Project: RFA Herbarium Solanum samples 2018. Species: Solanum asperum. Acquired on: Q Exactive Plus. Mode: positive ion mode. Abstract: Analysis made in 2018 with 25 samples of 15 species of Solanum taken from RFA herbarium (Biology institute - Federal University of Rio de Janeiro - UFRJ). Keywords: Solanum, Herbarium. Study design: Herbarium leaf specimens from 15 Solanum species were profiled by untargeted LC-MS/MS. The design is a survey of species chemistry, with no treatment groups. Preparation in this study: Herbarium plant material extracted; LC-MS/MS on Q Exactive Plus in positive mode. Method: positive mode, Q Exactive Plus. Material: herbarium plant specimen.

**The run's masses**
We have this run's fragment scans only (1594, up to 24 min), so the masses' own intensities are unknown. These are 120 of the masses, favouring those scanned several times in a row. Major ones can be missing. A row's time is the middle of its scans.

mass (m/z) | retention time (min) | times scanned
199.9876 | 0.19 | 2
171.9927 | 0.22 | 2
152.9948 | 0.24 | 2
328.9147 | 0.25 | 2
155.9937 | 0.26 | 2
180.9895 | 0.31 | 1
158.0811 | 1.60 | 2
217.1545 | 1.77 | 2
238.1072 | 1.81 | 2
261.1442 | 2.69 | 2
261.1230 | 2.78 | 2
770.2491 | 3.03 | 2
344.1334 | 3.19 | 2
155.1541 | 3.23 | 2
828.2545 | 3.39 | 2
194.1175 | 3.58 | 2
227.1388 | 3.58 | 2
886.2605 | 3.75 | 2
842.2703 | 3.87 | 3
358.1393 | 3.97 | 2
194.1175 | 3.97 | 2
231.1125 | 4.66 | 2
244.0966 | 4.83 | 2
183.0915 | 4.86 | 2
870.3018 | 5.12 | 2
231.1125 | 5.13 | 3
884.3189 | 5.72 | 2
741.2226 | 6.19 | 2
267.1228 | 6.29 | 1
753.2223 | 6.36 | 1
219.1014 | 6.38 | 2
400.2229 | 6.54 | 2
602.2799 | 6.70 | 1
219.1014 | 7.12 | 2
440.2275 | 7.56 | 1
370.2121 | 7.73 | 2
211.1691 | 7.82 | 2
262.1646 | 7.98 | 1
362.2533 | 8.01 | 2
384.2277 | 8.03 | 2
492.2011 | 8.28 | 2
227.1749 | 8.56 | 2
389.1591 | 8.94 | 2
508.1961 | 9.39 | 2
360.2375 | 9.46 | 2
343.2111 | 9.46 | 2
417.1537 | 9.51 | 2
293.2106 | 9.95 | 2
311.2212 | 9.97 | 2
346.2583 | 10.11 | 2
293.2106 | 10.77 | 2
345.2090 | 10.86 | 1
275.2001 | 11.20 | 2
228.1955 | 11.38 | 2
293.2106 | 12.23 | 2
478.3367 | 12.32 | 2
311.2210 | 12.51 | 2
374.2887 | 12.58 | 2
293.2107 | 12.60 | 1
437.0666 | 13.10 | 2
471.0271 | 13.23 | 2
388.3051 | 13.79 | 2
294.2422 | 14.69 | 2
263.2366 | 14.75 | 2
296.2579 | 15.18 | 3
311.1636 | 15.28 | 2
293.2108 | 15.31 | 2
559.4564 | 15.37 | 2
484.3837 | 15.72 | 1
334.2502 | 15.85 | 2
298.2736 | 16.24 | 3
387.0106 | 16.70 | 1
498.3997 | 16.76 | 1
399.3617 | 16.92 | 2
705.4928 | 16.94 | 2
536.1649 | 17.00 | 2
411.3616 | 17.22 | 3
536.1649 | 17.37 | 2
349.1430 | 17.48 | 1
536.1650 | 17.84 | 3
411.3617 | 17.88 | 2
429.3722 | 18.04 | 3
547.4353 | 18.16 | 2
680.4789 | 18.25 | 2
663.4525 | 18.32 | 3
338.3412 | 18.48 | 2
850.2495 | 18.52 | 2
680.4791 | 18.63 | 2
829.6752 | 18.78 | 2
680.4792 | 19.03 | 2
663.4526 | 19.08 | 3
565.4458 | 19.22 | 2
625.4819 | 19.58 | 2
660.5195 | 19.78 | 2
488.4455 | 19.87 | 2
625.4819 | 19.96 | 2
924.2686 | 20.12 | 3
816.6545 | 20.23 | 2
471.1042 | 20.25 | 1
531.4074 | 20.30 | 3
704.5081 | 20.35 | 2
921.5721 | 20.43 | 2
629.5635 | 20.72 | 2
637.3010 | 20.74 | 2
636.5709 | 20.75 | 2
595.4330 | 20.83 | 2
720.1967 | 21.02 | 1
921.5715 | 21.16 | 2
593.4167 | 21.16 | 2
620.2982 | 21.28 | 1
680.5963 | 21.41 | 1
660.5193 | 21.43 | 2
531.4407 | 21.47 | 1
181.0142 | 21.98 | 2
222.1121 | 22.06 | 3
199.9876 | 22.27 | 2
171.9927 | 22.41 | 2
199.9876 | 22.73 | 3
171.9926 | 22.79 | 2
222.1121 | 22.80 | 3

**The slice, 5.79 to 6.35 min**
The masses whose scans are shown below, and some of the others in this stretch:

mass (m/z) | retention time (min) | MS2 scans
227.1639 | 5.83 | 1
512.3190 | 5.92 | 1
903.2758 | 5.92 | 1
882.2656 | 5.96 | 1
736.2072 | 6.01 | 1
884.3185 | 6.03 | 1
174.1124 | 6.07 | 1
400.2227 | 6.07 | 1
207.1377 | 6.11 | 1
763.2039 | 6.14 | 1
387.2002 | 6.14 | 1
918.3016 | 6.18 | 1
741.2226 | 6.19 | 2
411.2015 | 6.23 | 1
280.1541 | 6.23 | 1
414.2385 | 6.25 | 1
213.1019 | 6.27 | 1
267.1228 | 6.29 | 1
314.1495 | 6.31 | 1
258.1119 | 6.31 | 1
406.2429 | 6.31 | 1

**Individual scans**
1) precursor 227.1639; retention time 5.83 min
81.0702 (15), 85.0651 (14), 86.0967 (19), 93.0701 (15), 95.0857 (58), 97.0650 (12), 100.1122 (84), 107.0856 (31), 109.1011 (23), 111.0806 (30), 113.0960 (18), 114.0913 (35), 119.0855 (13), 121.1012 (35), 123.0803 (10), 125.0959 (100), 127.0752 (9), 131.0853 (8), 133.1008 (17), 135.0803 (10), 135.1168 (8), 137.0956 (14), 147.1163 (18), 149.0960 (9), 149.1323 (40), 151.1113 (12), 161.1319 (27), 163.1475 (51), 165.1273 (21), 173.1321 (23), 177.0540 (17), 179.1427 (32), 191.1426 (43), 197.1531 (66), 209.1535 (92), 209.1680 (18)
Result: Precursor loses H2O to 209.1535, CH2O to 197.1531, 2 H2O to 191.1426, CH2O2 + H2O to 163.1475. Small ions: 165.1273 C11H17O+, 163.1475 C12H19+, 161.1319 C12H17+, 151.1113 C10H15O+, 149.1323 C11H17+, 137.0956 C9H13O+, 135.1168 C10H15+, 127.0752 C7H11O2+, 125.0959 C8H13O+, 123.0803 C8H11O+, 121.1012 C9H13+, 113.0960 C7H13O+, 111.0806 C7H11O+, 109.1011 C8H13+, 107.0856 C8H11+, 97.0650 C6H9O+, 95.0857 C7H11+, 93.0701 C7H9+, 85.0651 C5H9O+, 81.0702 C6H9+.

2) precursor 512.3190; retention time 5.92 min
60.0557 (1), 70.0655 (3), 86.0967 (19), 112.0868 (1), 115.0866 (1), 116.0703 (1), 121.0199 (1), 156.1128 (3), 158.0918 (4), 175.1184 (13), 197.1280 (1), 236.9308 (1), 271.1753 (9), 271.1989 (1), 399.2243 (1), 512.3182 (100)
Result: C23H42N7O6+; most likely C23H41N7O6 as [M+H]+. No structure assigned. Class: Polypeptides.
Ranked candidates for C23H41N7O6 [M+H]+: CC(C)CC(NC(=O)C(CC(C)C)NC(=O)C1CCC(=O)N1)C(=O)NC(CCCNC(=N)N)C(=O)O (in silico): 7%; CCC(C)C(NC(=O)C1CCC(=O)N1)C(=O)NC(CC(C)C)C(=O)NC(CCCNC(=N)N)C(=O)O (in silico): 6%; something else: 87%
Annotated peaks: 70.0655: C4H8N+; 86.0967: C5H12N+; 112.0868: C5H10N3+; 115.0866: C5H11N2O+; 116.0703: C5H10NO2+; 156.1128: C7H14N3O+; 158.0918: C6H12N3O2+; 175.1184: C6H15N4O2+; 197.1280: C10H17N2O2+; 399.2243: C18H31N4O6+ (loss of C5H11N3); 512.3182: C23H42N7O6+ (precursor)

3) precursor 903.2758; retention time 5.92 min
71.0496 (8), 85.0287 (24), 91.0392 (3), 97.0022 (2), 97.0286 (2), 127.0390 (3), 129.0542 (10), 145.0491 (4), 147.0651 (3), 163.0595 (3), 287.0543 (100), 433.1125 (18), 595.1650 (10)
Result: C39H51O24+; most likely C39H50O24 as [M+H]+. No structure assigned. Class: Flavonoids.
Ranked candidates for C39H50O24 [M+H]+: CC1OC(Oc2c(-c3ccc(O)cc3)oc3cc(OC4OC(C)C(O)C(O)C4OC4OC(CO)C(O)C(O)C4OC4OC(CO)C(O)C(O)C4O)cc(O)c3c2=O)C(O)C(O)C1O: 13%; CC1OC(OCC2OC(OC3C(Oc4c(-c5ccc(O)cc5)oc5cc(OC6OC(C)C(O)C(O)C6O)cc(O)c5c4=O)OC(CO)C(O)C3O)C(O)C(O)C2O)C(O)C(O)C1O: 8%; CC1OC(OC2C(O)C(C)OC(Oc3cc(O)c4c(=O)c(OC5OC(COC6OC(CO)C(O)C(O)C6O)C(O)C(O)C5O)c(-c5ccc(O)cc5)oc4c3)C2O)C(O)C(O)C1O: 7%; CC1OC(Oc2cc(O)c3c(=O)c(OC4OC(C)C(OC5OC(CO)C(O)C(O)C5O)C(O)C4O)c(-c4ccc(O)cc4)oc3c2)C(O)C(O)C1OC1OC(CO)C(O)C(O)C1O: 4%; something else: 68%
Annotated peaks: 71.0496: C4H7O+; 85.0287: C4H5O2+; 129.0542: C6H9O3+; 145.0491: C6H9O4+; 287.0543: C15H11O6+; 433.1125: C21H21O10+; 595.1650: C27H31O15+

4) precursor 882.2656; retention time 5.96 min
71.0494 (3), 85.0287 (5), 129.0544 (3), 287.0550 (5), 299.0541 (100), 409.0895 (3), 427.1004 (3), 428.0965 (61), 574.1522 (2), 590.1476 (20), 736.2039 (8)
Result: Tentative composition C39H48NO22+.
Annotated peaks: 85.0287: C4H5O2+; 287.0550: C15H11O6+; 299.0541: C16H11O6+; 428.0965: C21H18NO9+; 590.1476: C24H30O17+•

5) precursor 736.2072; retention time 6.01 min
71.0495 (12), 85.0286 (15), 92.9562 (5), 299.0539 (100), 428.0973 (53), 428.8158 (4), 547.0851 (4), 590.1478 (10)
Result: Small ions: 85.0286 C4H5O2+, 71.0495 C4H7O+.

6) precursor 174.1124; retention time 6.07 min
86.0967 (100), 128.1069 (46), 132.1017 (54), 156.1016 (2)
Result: [M+H]+ of C8H15NO3; a weak lead is N-acetyl-l-leucine, CC(=O)NC(CC(C)C)C(=O)O or something close to it.
Annotated peaks: 86.0967: C5H12N+ (loss of C3H4O3); 128.1069: C7H14NO+ (loss of CH2O2); 132.1017: C6H14NO2+ (loss of C2H2O)

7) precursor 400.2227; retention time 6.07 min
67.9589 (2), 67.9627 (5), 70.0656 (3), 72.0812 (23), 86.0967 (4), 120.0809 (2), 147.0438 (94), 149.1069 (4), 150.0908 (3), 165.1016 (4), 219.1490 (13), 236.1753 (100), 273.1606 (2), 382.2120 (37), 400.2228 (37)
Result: Ion formula C22H30N3O4+; adduct and structure open.
Annotated peaks: 72.0812: C4H10N+; 86.0967: C5H12N+; 147.0438: C9H7O2+; 219.1490: C13H19N2O+ (loss of C9H11NO3); 236.1753: C13H22N3O+ (loss of C9H8O3); 382.2120: C22H28N3O3+ (loss of H2O); 400.2228: C22H30N3O4+ (precursor)

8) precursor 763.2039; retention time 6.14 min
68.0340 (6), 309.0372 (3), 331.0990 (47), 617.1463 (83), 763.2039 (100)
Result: [M+Na]+ of C33H40O19; a weak lead is CC1OC(Oc2c(-c3ccc(O)cc3)oc3cc(OC4OC(CO)C(O)C(O)C4OC4OC(C)C(O)C(O)C4O)cc(O)c3c2=O)C(O)C(O)C1O or something close to it.
Ranked candidates for C33H40O19 [M+Na]+: CC1OC(Oc2c(-c3ccc(O)cc3)oc3cc(OC4OC(CO)C(O)C(O)C4OC4OC(C)C(O)C(O)C4O)cc(O)c3c2=O)C(O)C(O)C1O: 32%; Kaempferol-3-Glucoside-2''-Rhamnoside-7-Rhamnoside, CC1OC(Oc2cc(O)c3c(=O)c(OC4OC(CO)C(O)C(O)C4OC4OC(C)C(O)C(O)C4O)c(-c4ccc(O)cc4)oc3c2)C(O)C(O)C1O: 23%; Kaempferol-3-O-robinoside-7-O-rhamnoside, CC1OC(OCC2OC(Oc3c(-c4ccc(O)cc4)oc4cc(OC5OC(C)C(O)C(O)C5O)cc(O)c4c3=O)C(O)C(O)C2O)C(O)C(O)C1O: 19%; something else: 26%
Annotated peaks: 331.0990: C12H20NaO9+; 617.1463: C27H30NaO15+ (loss of C6H10O4); 763.2039: C33H40NaO19+ (precursor)

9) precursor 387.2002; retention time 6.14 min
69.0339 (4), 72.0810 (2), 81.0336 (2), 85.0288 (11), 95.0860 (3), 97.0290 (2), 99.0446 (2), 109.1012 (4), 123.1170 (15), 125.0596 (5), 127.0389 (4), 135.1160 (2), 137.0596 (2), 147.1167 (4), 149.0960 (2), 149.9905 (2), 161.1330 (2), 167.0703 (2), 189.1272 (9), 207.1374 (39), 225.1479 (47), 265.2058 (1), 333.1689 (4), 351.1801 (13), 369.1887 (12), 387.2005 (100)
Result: Ion formula C19H31O8+; adduct and structure open.
Annotated peaks: 69.0339: C4H5O+; 85.0288: C4H5O2+; 95.0860: C7H11+; 97.0290: C5H5O2+; 99.0446: C5H7O2+; 109.1012: C8H13+; 123.1170: C9H15+; 125.0596: C7H9O2+; 127.0389: C6H7O3+; 135.1160: C10H15+; 147.1167: C11H15+; 149.0960: C10H13O+; 189.1272: C13H17O+ (loss of C6H14O7); 207.1374: C13H19O2+ (loss of C6H12O6); 225.1479: C13H21O3+ (loss of C6H10O5); 333.1689: C19H25O5+ (loss of 3 H2O); 351.1801: C19H27O6+ (loss of 2 H2O); 387.2005: C19H31O8+ (precursor)

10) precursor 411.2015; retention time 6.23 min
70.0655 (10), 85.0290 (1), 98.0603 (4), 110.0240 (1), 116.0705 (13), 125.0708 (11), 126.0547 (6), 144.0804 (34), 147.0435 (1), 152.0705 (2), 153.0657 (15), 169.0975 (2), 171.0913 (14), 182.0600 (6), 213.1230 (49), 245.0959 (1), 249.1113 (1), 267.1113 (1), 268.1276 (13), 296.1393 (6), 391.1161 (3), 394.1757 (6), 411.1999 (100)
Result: Precursor loses NH3 to 394.1757. Small ions: 171.0913 C11H11N2+, 153.0657 C7H9N2O2+, 144.0804 C10H10N+, 126.0547 C6H8NO2+, 125.0708 C6H9N2O+, 116.0705 C5H10NO2+, 98.0603 C5H8NO+, 70.0655 C4H8N+. Often a marker: 70.0655 (proline immonium); isomers are possible. Ranked ion formulas (unconfirmed): C22H27N4O4+ 0.47.

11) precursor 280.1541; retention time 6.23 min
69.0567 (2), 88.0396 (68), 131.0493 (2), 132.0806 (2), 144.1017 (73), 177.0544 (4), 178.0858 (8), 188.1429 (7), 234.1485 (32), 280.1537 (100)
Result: Ion formula C15H22NO4+; adduct and structure open. Class: Carboxylic acids and derivatives.
Annotated peaks: 88.0396: C3H6NO2+ (loss of C12H16O2); 144.1017: C7H14NO2+ (loss of C8H8O2); 177.0544: C10H9O3+ (loss of C5H13NO); 178.0858: C10H12NO2+ (loss of C5H10O2); 188.1429: C13H18N+ (loss of C2H4O4); 234.1485: C14H20NO2+ (loss of CH2O2); 280.1537: C15H22NO4+ (precursor)

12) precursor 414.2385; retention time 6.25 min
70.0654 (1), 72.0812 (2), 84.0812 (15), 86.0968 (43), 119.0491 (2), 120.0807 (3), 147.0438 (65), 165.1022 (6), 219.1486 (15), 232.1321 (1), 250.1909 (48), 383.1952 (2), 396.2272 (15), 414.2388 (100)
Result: Tentative composition C23H32N3O4+.
Annotated peaks: 84.0812: C5H10N+; 86.0968: C5H12N+; 120.0807: C8H10N+; 147.0438: C9H7O2+; 165.1022: C9H13N2O+; 219.1486: C13H19N2O+ (loss of C10H13NO3); 250.1909: C14H24N3O+ (loss of C9H8O3); 396.2272: C23H30N3O3+ (loss of H2O); 414.2388: C23H32N3O4+ (precursor)

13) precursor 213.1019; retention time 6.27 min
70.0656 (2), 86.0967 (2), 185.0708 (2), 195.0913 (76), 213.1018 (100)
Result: C13H13N2O+; most likely C13H12N2O as [M+H]+. No structure assigned.
Ranked candidates for C13H12N2O [M+H]+: Cordysinin C, CC(O)c1nccc2c1[nH]c1ccccc12: 17%; 2-(9H-beta-Carbolin-1-yl)ethanol, OCCc1nccc2c1[nH]c1ccccc12: 5%; 1-(9H-pyrido[3,4-b]indol-3-yl)ethanol, CC(O)c1cc2c(cn1)[nH]c1ccccc12: 3%; something else: 75%
Annotated peaks: 195.0913: C13H11N2+ (loss of H2O); 213.1018: C13H13N2O+ (precursor)

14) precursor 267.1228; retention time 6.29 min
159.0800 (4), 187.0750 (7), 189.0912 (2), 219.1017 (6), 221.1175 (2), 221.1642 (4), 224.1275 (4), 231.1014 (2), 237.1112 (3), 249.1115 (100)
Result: C14H19O5+; most likely C14H18O5 as [M+H]+. No structure assigned.
Annotated peaks: 187.0750: C12H11O2+; 219.1017: C13H15O3+ (loss of CH4O2); 249.1115: C14H17O4+ (loss of H2O)

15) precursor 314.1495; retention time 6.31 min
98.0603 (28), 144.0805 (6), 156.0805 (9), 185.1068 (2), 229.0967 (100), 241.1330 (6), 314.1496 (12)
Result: C17H20N3O3+; most likely C17H19N3O3 as [M+H]+. No structure assigned.
Ranked candidates for C17H19N3O3 [M+H]+: O=C(O)C1Cc2c([nH]c3ccc(CN4CCCC4=O)cc23)CN1 (in silico): 18%; something else: 82%
Annotated peaks: 98.0603: C5H8NO+; 144.0805: C10H10N+ (loss of C7H10N2O3); 156.0805: C11H10N+ (loss of C6H10N2O3); 229.0967: C13H13N2O2+ (loss of C4H7NO); 241.1330: C15H17N2O+ (loss of C2H3NO2); 314.1496: C17H20N3O3+ (precursor)

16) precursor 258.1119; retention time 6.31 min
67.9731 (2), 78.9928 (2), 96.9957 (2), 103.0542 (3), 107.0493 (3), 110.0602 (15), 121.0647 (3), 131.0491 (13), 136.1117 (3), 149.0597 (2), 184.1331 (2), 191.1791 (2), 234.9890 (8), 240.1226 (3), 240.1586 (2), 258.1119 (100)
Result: C15H16NO3+; most likely C15H15NO3 as [M+H]+. No structure assigned.
Ranked candidates for C15H15NO3 [M+H]+: 4-[2-[(2-methyl-3-pyridinyl)oxy]ethyl]benzoic acid, Cc1ncccc1OCCc1ccc(C(=O)O)cc1: 13%; something else: 87%
Annotated peaks: 103.0542: C8H7+ (loss of C7H9NO3); 107.0493: C7H7O+ (loss of C8H9NO2); 110.0602: C6H8NO+ (loss of C9H8O2); 121.0647: C8H9O+ (loss of C7H7NO2); 131.0491: C9H7O+ (loss of C6H9NO2); 149.0597: C9H9O2+ (loss of C6H7NO); 258.1119: C15H16NO3+ (precursor)

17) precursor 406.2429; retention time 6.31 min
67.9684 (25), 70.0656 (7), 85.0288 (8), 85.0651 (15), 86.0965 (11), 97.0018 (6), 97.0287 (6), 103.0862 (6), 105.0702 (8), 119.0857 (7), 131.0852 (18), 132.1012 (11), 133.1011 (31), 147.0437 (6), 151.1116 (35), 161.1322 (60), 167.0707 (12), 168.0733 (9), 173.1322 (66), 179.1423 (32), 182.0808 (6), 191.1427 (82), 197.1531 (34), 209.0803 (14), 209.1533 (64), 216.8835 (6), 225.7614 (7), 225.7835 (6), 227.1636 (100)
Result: C19H36NO8+; most likely C19H32O8 as [M+NH4]+. No structure assigned. Class: Prenol lipids.
Ranked candidates for C19H32O8 [M+NH4]+: CC(=O)CCC1=C(C)C(OC2OC(CO)C(O)C(O)C2O)C(O)CC1(C)C: 20%; something else: 80%
Annotated peaks: 85.0288: C4H5O2+; 85.0651: C5H9O+; 97.0287: C5H5O2+; 105.0702: C8H9+; 119.0857: C9H11+; 131.0852: C10H11+; 133.1011: C10H13+; 147.0437: C9H7O2+; 151.1116: C10H15O+; 161.1322: C12H17+; 167.0707: C9H11O3+; 173.1322: C13H17+; 179.1423: C12H19O+; 182.0808: C9H12NO3+; 191.1427: C13H19O+; 197.1531: C12H21O2+; 209.0803: C11H13O4+; 209.1533: C13H21O2+ (loss of C6H15NO6); 227.1636: C13H23O3+ (loss of C6H13NO5)

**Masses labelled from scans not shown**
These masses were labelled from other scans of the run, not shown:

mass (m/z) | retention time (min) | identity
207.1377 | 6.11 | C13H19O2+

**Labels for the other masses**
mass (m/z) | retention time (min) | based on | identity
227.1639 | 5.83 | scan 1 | unlabelled
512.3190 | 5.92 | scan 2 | probably C23H41N7O6 [M+H]+
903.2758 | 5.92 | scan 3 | probably C39H50O24 [M+H]+
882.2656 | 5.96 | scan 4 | tentatively C39H48NO22+
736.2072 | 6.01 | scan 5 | unlabelled
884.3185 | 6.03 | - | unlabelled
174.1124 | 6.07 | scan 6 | tentatively N-acetyl-l-leucine or an isomer, C8H15NO3 [M+H]+
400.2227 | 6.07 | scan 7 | C22H30N3O4+
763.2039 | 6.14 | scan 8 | tentatively CC1OC(Oc2c(-c3ccc(O)cc3)oc3cc(OC4OC(CO)C(O)C(O)C4OC4OC(C)C(O)C(O)C4O)cc(O)c3c2=O)C(O)C(O)C1O or an isomer, C33H40O19 [M+Na]+
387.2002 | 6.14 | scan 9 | C19H31O8+
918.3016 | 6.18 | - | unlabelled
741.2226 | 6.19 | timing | probably [M+H]+ of the molecule that gives 763.2039 (C33H40O19)
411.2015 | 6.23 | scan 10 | unlabelled
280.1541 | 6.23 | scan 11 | C15H22NO4+
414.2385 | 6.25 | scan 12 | tentatively C23H32N3O4+
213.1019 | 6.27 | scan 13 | probably C13H12N2O [M+H]+
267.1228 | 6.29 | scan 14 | probably C14H18O5 [M+H]+
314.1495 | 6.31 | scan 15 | probably C17H19N3O3 [M+H]+
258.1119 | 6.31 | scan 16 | probably C15H15NO3 [M+H]+
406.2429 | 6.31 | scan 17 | probably C19H32O8 [M+NH4]+

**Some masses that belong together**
- At 6.14 min, 2 masses probably come from one molecule, tentatively CC1OC(Oc2c(-c3ccc(O)cc3)oc3cc(OC4OC(CO)C(O)C(O)C4OC4OC(C)C(O)C(O)C4O)cc(O)c3c2=O)C(O)C(O)C1O or an isomer (C33H40O19): 763.2039 [M+Na]+ and 741.2226 [M+H]+.